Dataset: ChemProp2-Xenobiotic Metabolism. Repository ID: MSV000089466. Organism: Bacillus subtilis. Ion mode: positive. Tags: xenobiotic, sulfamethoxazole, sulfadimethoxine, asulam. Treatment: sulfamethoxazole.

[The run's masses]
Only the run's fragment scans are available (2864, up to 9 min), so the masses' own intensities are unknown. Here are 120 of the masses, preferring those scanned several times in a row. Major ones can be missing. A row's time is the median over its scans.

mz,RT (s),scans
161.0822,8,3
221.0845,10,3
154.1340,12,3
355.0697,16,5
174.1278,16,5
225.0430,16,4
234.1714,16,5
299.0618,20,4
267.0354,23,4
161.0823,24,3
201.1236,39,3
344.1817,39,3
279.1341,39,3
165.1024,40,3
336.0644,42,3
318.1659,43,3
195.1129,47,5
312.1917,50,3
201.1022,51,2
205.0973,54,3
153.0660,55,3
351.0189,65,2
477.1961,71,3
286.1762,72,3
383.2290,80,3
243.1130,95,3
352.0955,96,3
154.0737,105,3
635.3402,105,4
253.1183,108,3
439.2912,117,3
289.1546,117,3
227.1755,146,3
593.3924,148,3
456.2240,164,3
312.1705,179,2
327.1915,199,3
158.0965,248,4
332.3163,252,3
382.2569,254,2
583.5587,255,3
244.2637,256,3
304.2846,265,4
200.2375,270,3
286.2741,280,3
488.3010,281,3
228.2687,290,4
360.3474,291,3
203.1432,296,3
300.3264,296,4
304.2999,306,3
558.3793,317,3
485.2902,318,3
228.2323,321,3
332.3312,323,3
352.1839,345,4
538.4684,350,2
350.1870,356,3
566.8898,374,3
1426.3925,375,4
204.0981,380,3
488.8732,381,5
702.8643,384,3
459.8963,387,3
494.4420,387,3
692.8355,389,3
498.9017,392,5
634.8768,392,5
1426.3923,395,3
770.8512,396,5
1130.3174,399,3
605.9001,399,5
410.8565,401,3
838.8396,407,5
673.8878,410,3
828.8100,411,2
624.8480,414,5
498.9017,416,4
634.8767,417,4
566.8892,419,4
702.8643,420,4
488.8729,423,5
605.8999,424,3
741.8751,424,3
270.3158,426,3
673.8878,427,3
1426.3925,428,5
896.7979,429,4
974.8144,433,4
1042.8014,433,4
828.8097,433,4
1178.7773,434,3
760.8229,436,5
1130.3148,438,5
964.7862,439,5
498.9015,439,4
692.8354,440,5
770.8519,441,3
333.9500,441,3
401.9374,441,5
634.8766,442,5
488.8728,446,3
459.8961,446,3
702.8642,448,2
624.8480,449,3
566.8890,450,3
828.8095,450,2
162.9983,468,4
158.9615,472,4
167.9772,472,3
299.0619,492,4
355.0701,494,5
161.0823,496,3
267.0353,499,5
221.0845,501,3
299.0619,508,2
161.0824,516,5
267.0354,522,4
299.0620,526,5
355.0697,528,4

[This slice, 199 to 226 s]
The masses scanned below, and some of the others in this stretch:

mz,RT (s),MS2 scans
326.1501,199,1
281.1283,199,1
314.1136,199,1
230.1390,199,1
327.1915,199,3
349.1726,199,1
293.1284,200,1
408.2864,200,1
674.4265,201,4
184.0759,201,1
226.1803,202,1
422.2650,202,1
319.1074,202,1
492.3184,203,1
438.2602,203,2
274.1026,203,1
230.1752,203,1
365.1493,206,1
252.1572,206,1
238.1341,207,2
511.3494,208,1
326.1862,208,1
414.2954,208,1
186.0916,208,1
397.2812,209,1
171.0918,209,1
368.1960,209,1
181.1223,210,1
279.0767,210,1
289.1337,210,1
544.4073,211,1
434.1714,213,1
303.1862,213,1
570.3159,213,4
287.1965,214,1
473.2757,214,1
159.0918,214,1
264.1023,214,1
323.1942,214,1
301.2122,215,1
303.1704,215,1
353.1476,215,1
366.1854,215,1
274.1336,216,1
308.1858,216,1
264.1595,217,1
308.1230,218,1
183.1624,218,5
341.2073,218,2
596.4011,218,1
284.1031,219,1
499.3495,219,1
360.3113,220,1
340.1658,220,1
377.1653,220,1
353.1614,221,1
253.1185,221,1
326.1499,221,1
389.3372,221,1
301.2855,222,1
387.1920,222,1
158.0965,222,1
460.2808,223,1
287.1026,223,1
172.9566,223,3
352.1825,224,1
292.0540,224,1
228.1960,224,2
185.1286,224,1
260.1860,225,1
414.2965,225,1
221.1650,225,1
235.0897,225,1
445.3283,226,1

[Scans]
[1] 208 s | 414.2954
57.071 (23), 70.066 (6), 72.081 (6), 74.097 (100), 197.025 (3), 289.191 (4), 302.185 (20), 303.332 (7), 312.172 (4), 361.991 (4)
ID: Low-mass fragments fit 72.081 C4H10N+, 70.066 C4H8N+. Formula: undetermined. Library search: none.

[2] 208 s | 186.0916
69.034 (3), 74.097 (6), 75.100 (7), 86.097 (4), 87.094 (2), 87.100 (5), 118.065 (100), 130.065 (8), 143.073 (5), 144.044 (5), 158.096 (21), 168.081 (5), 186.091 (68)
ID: [M+H]+ of C12H11NO; best candidate, uncertain: N-(2-ethynylphenyl)cyclopropanecarboxamide, C#Cc1ccccc1NC(=O)C1CC1.
Fragment ions: 118.065 = C8H8N+ | 130.065 = C9H8N+ | 144.044 = C9H6NO+ | 158.096 = C11H12N+ | 168.081 = C12H10N+ | 186.091 = precursor
Structure candidates for C12H11NO [M+H]+, most likely first: N-(2-ethynylphenyl)cyclopropanecarboxamide, C#Cc1ccccc1NC(=O)C1CC1: 56% | N-(2-ethynylphenyl)but-2-enamide, C#Cc1ccccc1NC(=O)C=CC: 9% | other: 35%

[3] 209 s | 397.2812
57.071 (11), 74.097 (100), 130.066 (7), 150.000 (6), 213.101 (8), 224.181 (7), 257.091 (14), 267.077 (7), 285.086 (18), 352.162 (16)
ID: [M+NH4]+ of C20H33N3O4; best candidate, uncertain: Celiprolol, CCN(CC)C(=O)Nc1ccc(OCC(O)CNC(C)(C)C)c(C(C)=O)c1.
Fragment ions: 57.071 = C4H9+ | 74.097 = C4H12N+ | 130.066 = C9H8N+
Structure candidates for C20H33N3O4 [M+NH4]+, most likely first: Celiprolol, CCN(CC)C(=O)Nc1ccc(OCC(O)CNC(C)(C)C)c(C(C)=O)c1: 67% | other: 33%

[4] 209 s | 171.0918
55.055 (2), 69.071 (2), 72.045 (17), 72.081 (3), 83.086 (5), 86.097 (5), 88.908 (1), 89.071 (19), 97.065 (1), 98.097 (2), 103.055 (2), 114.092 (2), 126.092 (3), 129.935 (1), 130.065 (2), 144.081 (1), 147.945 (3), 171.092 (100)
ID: The ion is C11H11N2+. May be an in-source fragment.

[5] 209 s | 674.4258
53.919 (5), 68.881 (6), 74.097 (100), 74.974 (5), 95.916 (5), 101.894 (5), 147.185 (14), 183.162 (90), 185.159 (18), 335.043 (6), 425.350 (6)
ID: Low-mass fragments fit 74.097 C4H12N+. Ranked ion formulas (unconfirmed): C38H60NO9+ 0.27. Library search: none.

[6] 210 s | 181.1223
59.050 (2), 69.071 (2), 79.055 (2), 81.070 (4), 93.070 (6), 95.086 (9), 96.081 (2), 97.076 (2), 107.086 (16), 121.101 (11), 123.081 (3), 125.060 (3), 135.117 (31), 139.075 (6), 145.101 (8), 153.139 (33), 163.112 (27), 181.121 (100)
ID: [M+H]+ of C11H16O2; best candidate, uncertain: Dihydroactinidiolide, CC1(C)CCCC2(C)OC(=O)C=C12.
Fragment ions: 59.050 = C3H7O+ | 69.071 = C5H9+ | 79.055 = C6H7+ | 81.070 = C6H9+ | 93.070 = C7H9+ | 95.086 = C7H11+ | 107.086 = C8H11+ | 121.101 = C9H13+ | 123.081 = C8H11O+ | 125.060 = C7H9O2+ | 135.117 = C10H15+ | 139.075 = C8H11O2+ | 145.101 = C11H13+ | 163.112 = C11H15O+ | 181.121 = precursor
Structure candidates for C11H16O2 [M+H]+, most likely first: Dihydroactinidiolide, CC1(C)CCCC2(C)OC(=O)C=C12: 57% | 2-(3,3-dimethyl-2-bicyclo[2.2.1]heptanylidene)acetic acid, CC1(C)C(=CC(=O)O)C2CCC1C2: 3% | other: 40%

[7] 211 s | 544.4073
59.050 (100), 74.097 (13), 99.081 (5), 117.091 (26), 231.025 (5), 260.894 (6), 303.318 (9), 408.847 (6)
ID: C26H58NO10+; most likely C26H54O10 as [M+NH4]+. No structure assigned.
Fragment ions: 59.050 = C3H7O+ | 99.081 = C6H11O+ | 117.091 = C6H13O2+
Structure candidates for C26H54O10 [M+NH4]+, most likely first: CC(O)COC(C)COC(C)COC(C)COC(C)COC(C)COC(C)COC(C)COCCO (in silico): 13% | CC(CO)OCC(C)OCC(C)OCC(C)OCC(C)OCC(C)OCC(C)OCC(C)OCCO (in silico): 7% | other: 80%

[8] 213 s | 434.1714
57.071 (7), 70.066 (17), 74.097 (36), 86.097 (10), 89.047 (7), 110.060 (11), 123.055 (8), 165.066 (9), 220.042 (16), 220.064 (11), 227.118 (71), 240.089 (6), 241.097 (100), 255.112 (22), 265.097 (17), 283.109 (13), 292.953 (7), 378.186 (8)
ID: Tentative composition C24H24N3O5+.
Fragment ions: 57.071 = C4H9+ | 70.066 = C4H8N+ | 74.097 = C4H12N+ | 86.097 = C5H12N+ | 110.060 = C6H8NO+ | 123.055 = C6H7N2O+ | 165.066 = C8H9N2O2+ | 220.064 = C14H8N2O+• | 227.118 = C14H15N2O+ | 241.097 = C14H13N2O2+ | 283.109 = C16H15N2O3+

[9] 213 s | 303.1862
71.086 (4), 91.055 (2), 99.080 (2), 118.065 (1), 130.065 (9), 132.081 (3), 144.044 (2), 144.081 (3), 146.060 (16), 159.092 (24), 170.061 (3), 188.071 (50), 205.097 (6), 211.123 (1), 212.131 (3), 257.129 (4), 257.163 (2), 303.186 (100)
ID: Low-mass fragments fit 159.092 C10H11N2+, 144.081 C10H10N+, 132.081 C9H10N+, 130.065 C9H8N+. Commonly read as 159.092 (tryptophan immonium), 130.065 (indole methylene), though other structures fit. Formula: undetermined. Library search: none.

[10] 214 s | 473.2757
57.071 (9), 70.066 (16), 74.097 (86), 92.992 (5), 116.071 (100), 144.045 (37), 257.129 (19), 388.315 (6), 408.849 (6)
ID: Low-mass fragments fit 116.071 C5H10NO2+, 70.066 C4H8N+. Commonly read as 70.066 (proline immonium), though other structures fit. Formula: undetermined. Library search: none.

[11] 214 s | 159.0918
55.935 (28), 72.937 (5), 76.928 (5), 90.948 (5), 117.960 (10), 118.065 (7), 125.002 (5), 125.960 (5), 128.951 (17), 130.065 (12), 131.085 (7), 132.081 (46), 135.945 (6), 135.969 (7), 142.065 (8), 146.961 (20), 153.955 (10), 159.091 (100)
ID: The ion is C10H11N2+.

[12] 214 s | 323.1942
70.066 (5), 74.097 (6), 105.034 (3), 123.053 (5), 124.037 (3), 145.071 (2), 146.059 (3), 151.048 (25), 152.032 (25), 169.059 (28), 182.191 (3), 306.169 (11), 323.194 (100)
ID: [M+Na]+ of C15H28N2O4; best candidate, uncertain: Gln-C10:0, CCCCCCCCCC(=O)NC(CCC(N)=O)C(=O)O. Class: Carboxylic acids and derivatives.
Fragment ions: 70.066 = C4H8N+ | 74.097 = C4H12N+ | 105.034 = C7H5O+ | 123.053 = C4H8N2NaO+ | 124.037 = C4H7NNaO2+ | 146.059 = C7H9NNaO+ | 151.048 = C5H8N2NaO2+ | 152.032 = C5H7NNaO3+ | 169.059 = C5H10N2NaO3+ | 182.191 = C12H24N+ | 306.169 = C15H25NNaO4+ | 323.194 = precursor
Structure candidates for C15H28N2O4 [M+Na]+, most likely first: Gln-C10:0, CCCCCCCCCC(=O)NC(CCC(N)=O)C(=O)O: 52% | other: 48%

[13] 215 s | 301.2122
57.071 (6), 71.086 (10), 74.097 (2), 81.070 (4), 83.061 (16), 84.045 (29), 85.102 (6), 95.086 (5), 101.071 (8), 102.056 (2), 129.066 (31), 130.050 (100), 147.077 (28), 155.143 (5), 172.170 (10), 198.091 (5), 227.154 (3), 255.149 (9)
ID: Appears at about the same time as scan 12, and together they fit one molecule, C15H28N2O4, as [M+Na]+ there and [M+H]+ here. Putatively Gln-C10:0 (C15H28N2O4, [M+H]+): CCCCCCCCCC(=O)NC(CCC(N)=O)C(=O)O No standard was run, so an isomer is possible.
Fragment ions: 57.071 = C4H9+ (*CCCC) | 71.086 = C5H11+ (*CCCCC) | 81.070 = C6H9+ | 83.061 = C4H7N2+ | 84.045 = C4H6NO+ | 85.102 = C6H13+ (*CCCCCC) | 95.086 = C7H11+ | 101.071 = C4H9N2O+ | 102.056 = C4H8NO2+ | 129.066 = C5H9N2O2+ | 130.050 = C5H8NO3+ (*C(CCC(N)=O)C(=O)O) | 147.077 = C5H11N2O3+ (*NC(CCC(N)=O)C(=O)O) | 155.143 = C10H19O+ (*C(=O)CCCCCCCCC) | 172.170 = C10H22NO+ (*NC(=O)CCCCCCCCC)

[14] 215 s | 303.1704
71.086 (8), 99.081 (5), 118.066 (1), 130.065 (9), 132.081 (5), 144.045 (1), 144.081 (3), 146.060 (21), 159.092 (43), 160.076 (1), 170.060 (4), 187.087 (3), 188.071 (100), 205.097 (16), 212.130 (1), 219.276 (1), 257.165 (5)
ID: C17H23N2O3+; most likely C17H22N2O3 as [M+H]+. No structure assigned.
Fragment ions: 71.086 = C5H11+ | 99.081 = C6H11O+ | 130.065 = C9H8N+ | 132.081 = C9H10N+ | 146.060 = C9H8NO+ | 159.092 = C10H11N2+ | 188.071 = C11H10NO2+ | 205.097 = C11H13N2O2+ | 257.165 = C16H21N2O+
Structure candidates for C17H22N2O3 [M+H]+, most likely first: 2-(hexanoylamino)-3-(1H-indol-3-yl)propanoic acid, CCCCCC(=O)NC(Cc1c[nH]c2ccccc12)C(=O)O (in silico): 9% | 3-(1H-indol-3-yl)-2-(3-methylpentanoylamino)propanoic acid, CCC(C)CC(=O)NC(Cc1c[nH]c2ccccc12)C(=O)O: 8% | CC(C)C(C)C(=O)NC(Cc1c[nH]c2ccccc12)C(=O)O: 7% | other: 76%

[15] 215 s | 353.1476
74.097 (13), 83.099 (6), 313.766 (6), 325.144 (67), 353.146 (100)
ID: The ion is C18H22N2NaO4+. This ion alone may not settle the call.

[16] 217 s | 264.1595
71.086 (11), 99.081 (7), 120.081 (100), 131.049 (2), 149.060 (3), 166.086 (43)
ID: C15H22NO3+; most likely C15H21NO3 as [M+H]+. No structure assigned. Class: Carboxylic acids and derivatives.
Fragment ions: 71.086 = C5H11+ | 99.081 = C6H11O+ | 120.081 = C8H10N+ | 166.086 = C9H12NO2+
Structure candidates for C15H21NO3 [M+H]+, most likely first: Phe-C6:0, CCCCCC(=O)NC(Cc1ccccc1)C(=O)O: 10% | 2-(4-methylpentanoylamino)-3-phenylpropanoic acid, CC(C)CCC(=O)NC(Cc1ccccc1)C(=O)O: 7% | other: 83%

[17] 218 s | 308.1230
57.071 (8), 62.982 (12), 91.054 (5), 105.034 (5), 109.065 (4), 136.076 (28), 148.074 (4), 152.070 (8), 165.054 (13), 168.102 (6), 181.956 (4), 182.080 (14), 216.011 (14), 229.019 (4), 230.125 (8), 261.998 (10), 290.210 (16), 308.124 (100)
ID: Elutes with scan 16, and together they fit one molecule, C15H21NO3, as [M+H]+ there and [M+2Na-H]+ here. Without that clue: Low-mass fragments fit 136.076 C8H10NO+, 109.065 C7H9O+, 91.054 C7H7+. Commonly read as 136.076 (tyrosine immonium), 91.054 (benzyl or tropylium), though other structures fit. Formula: undetermined. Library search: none.

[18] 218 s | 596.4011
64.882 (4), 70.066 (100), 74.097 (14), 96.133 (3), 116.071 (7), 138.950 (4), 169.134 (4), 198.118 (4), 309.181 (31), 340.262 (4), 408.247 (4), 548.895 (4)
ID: Low-mass fragments fit 116.071 C5H10NO2+, 74.097 C4H12N+. Formula: undetermined. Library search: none.

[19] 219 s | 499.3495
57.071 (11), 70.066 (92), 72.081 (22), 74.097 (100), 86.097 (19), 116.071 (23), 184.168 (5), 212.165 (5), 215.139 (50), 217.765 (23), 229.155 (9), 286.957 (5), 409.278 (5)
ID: Low-mass fragments fit 116.071 C5H10NO2+, 86.097 C5H12N+, 72.081 C4H10N+. Commonly read as 86.097 (leucine or isoleucine immonium), though other structures fit. Formula: undetermined. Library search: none.

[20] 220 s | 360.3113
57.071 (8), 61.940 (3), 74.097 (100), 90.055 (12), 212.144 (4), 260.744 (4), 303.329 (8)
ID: Tentative composition C20H42NO4+.
Fragment ions: 57.071 = C4H9+ | 74.097 = C4H12N+ | 90.055 = C3H8NO2+

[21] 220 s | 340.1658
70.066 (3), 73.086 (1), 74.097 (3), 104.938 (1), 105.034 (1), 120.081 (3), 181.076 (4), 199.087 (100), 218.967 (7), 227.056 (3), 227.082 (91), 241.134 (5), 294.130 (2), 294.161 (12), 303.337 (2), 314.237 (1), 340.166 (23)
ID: [M+H]+ of C19H21N3O3; a weak lead is Cc1nc(C(=O)NC(CC(C)C)C(=O)O)cc2c1[nH]c1ccccc12 or something close to it. Class: Harmala alkaloids.
Fragment ions: 199.087 = C12H11N2O+ | 227.082 = C13H11N2O2+ | 241.134 = C15H17N2O+ | 294.161 = C18H20N3O+ | 340.166 = precursor

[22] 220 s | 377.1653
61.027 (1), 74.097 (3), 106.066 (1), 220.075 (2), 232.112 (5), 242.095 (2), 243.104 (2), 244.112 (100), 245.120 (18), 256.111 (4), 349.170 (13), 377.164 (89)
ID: Neutral losses: CO to 349.170. Ranked ion formulas (unconfirmed): C26H21N2O+ 0.80. If right, neutral C26H20N2O, [M+H]+. Assuming C26H21N2O+: fragment formulas: 349.170 C25H21N2+, 244.112 C18H14N+, 232.112 C17H14N+. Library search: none.

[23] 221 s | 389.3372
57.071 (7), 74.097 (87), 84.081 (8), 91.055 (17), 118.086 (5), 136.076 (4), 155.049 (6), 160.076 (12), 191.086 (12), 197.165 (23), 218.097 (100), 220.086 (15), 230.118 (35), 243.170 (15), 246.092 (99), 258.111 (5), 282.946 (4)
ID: Low-mass fragments fit 118.086 C5H12NO2+, 91.055 C7H7+. Commonly read as 91.055 (benzyl or tropylium), though other structures fit. Formula: undetermined. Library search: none.

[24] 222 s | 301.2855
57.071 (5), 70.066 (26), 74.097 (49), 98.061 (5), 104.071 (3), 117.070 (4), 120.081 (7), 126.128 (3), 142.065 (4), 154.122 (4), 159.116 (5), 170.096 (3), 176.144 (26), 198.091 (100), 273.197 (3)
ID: Tentative composition C17H37N2O2+. This scan alone may not settle the call. Some main peaks are unassigned, so the spectrum may be mixed.

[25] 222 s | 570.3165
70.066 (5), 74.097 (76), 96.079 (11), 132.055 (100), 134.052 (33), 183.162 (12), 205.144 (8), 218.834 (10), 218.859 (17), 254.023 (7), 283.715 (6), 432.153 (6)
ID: Low-mass fragments fit 74.097 C4H12N+, 70.066 C4H8N+. Formula: undetermined. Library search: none.

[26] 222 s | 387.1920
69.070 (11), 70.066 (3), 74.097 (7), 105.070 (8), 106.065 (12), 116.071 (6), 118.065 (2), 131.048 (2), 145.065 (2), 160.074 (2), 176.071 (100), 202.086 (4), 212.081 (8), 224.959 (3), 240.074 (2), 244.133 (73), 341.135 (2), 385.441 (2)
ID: Tentative composition C21H27N2O5+.
Fragment ions: 69.070 = C5H9+ | 74.097 = C4H12N+ | 105.070 = C8H9+ | 106.065 = C7H8N+ | 116.071 = C5H10NO2+ | 176.071 = C10H10NO2+ | 244.133 = C15H18NO2+

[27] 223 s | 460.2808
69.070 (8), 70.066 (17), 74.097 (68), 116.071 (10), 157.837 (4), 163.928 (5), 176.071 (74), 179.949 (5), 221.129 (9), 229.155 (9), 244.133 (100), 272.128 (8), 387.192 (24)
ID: Low-mass fragments fit 116.071 C5H10NO2+, 70.066 C4H8N+, 69.070 C5H9+. Commonly read as 70.066 (proline immonium), though other structures fit. Formula: undetermined. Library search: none.

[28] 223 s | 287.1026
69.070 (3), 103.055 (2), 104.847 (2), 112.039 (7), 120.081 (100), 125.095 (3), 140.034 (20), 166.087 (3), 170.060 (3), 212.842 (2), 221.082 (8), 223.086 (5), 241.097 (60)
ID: [M+H]+ of C15H14N2O4; best candidate, uncertain: O=C(NC(Cc1ccccc1)C(=O)O)c1ncccc1O. Class: Carboxylic acids and derivatives.
Fragment ions: 112.039 = C5H6NO2+ | 120.081 = C8H10N+ | 140.034 = C6H6NO3+ | 221.082 = C12H13O4+ | 223.086 = C14H11N2O+ | 241.097 = C14H13N2O2+
Structure candidates for C15H14N2O4 [M+H]+, most likely first: O=C(NC(Cc1ccccc1)C(=O)O)c1ncccc1O: 68% | other: 32%

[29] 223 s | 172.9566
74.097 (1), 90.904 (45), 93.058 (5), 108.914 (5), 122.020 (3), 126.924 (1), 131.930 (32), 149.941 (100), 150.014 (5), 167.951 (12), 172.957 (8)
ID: Likely inorganic or metal-containing ion.

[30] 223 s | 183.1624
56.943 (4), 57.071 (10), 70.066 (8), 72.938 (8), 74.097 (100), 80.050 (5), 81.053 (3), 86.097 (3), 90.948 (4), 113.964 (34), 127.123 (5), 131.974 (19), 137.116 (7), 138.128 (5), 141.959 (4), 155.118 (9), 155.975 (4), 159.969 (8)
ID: Low-mass fragments fit 138.128 C9H16N+. Formula: undetermined. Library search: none.

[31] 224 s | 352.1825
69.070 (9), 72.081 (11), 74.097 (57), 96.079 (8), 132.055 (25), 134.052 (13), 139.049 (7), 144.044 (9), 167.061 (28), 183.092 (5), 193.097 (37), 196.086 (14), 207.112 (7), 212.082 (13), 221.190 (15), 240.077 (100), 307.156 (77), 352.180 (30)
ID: Low-mass fragments fit 74.097 C4H12N+, 72.081 C4H10N+, 69.070 C5H9+. Formula: undetermined. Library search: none.

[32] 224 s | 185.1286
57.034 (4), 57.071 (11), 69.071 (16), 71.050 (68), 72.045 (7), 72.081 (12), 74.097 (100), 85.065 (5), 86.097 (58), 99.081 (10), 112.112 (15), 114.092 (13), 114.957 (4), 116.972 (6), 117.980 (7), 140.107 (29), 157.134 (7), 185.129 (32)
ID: C9H17N2O2+; most likely C9H16N2O2 as [M+H]+. No structure assigned. Class: Carboxylic acids and derivatives.
Fragment ions: 57.071 = C4H9+ | 69.071 = C5H9+ | 71.050 = C4H7O+ | 72.045 = C3H6NO+ | 72.081 = C4H10N+ | 74.097 = C4H12N+ | 85.065 = C5H9O+ | 86.097 = C5H12N+ | 99.081 = C6H11O+ | 112.112 = C7H14N+ | 114.092 = C6H12NO+ | 140.107 = C8H14NO+ | 157.134 = C8H17N2O+ | 185.129 = precursor

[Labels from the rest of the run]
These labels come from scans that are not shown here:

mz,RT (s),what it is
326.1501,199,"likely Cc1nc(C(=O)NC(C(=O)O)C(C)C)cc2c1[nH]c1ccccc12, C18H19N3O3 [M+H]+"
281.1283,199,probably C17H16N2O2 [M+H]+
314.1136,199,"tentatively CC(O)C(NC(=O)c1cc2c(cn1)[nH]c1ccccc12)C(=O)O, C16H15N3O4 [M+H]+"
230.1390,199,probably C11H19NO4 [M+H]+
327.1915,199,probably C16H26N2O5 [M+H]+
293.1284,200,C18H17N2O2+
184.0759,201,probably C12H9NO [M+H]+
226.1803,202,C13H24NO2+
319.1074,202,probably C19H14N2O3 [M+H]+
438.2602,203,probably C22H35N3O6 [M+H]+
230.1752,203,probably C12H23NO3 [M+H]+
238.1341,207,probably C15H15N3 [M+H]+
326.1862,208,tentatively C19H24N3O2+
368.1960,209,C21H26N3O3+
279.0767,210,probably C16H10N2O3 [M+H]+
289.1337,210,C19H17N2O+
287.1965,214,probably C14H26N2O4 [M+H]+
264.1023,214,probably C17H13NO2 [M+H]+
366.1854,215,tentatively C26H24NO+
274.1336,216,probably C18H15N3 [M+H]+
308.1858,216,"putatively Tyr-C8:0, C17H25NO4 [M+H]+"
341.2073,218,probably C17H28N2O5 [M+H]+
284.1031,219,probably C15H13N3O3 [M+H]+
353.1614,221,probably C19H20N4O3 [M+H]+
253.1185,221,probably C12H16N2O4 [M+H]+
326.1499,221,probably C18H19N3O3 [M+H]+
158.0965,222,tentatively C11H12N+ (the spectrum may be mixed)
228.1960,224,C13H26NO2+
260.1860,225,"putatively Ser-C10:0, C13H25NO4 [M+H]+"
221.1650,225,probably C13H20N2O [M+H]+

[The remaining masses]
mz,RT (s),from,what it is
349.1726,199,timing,probably [M+Na]+ of the molecule that gives 327.1915 (C16H26N2O5)
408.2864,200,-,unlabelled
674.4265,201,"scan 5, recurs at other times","unlabelled (perhaps background, or a peak's tail)"
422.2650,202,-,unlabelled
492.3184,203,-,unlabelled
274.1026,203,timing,probably [M+2Na-H]+ of the molecule that gives 230.1390 (C11H19NO4)
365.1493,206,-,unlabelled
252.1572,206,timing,probably [M+Na]+ of the molecule that gives 230.1752 (C12H23NO3)
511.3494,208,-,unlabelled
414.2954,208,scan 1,unlabelled
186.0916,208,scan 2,"tentatively N-(2-ethynylphenyl)cyclopropanecarboxamide, C12H11NO [M+H]+"
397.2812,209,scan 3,"tentatively Celiprolol, C20H33N3O4 [M+NH4]+"
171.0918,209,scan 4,probably C11H11N2+
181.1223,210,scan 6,"tentatively Dihydroactinidiolide, C11H16O2 [M+H]+"
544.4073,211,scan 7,probably C26H54O10 [M+NH4]+
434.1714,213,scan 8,tentatively C24H24N3O5+
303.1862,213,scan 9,unlabelled
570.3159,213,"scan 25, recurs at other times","unlabelled (perhaps background, or a peak's tail)"
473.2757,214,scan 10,unlabelled
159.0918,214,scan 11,probably C10H11N2+
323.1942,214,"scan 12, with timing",probably [M+Na]+ of the molecule that gives 301.2122 (putatively Gln-C10:0)
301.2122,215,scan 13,"putatively Gln-C10:0, C15H28N2O4 [M+H]+"
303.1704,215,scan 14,probably C17H22N2O3 [M+H]+
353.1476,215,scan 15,probably C18H22N2NaO4+
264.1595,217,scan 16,probably C15H21NO3 [M+H]+
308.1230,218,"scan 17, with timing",probably [M+2Na-H]+ of the molecule that gives 264.1595 (C15H21NO3)
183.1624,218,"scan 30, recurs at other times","unlabelled (perhaps background, or a peak's tail)"
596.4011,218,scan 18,unlabelled
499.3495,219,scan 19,unlabelled
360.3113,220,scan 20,tentatively C20H42NO4+
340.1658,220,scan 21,"tentatively Cc1nc(C(=O)NC(CC(C)C)C(=O)O)cc2c1[nH]c1ccccc12 or an isomer, C19H21N3O3 [M+H]+"
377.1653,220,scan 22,unlabelled
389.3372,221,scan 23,unlabelled
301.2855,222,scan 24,tentatively C17H37N2O2+ (the spectrum may be mixed)
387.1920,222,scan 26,tentatively C21H27N2O5+
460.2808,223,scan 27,unlabelled
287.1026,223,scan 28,"tentatively O=C(NC(Cc1ccccc1)C(=O)O)c1ncccc1O, C15H14N2O4 [M+H]+"
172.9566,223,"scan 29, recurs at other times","probably an inorganic or metal-containing ion (perhaps background, or a peak's tail)"
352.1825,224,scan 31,unlabelled
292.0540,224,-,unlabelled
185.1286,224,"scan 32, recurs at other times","probably C9H16N2O2 [M+H]+ (perhaps background, or a peak's tail)"
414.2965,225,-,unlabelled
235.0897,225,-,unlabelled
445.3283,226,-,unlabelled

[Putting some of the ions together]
- At 199 s, 2 masses probably come from one molecule, C11H19NO4: 230.1390 [M+H]+ and 274.1026 [M+2Na-H]+.
- At 199 s, 2 masses probably come from one molecule, C16H26N2O5: 327.1915 [M+H]+ and 349.1726 [M+Na]+.
- At 203 s, 2 masses probably come from one molecule, C12H23NO3: 230.1752 [M+H]+ and 252.1572 [M+Na]+.
- At 215 s, 2 masses probably come from one molecule, putatively Gln-C10:0 (C15H28N2O4): 301.2122 [M+H]+ and 323.1942 [M+Na]+.
- At 217 s, 2 masses probably come from one molecule, C15H21NO3: 264.1595 [M+H]+ and 308.1230 [M+2Na-H]+.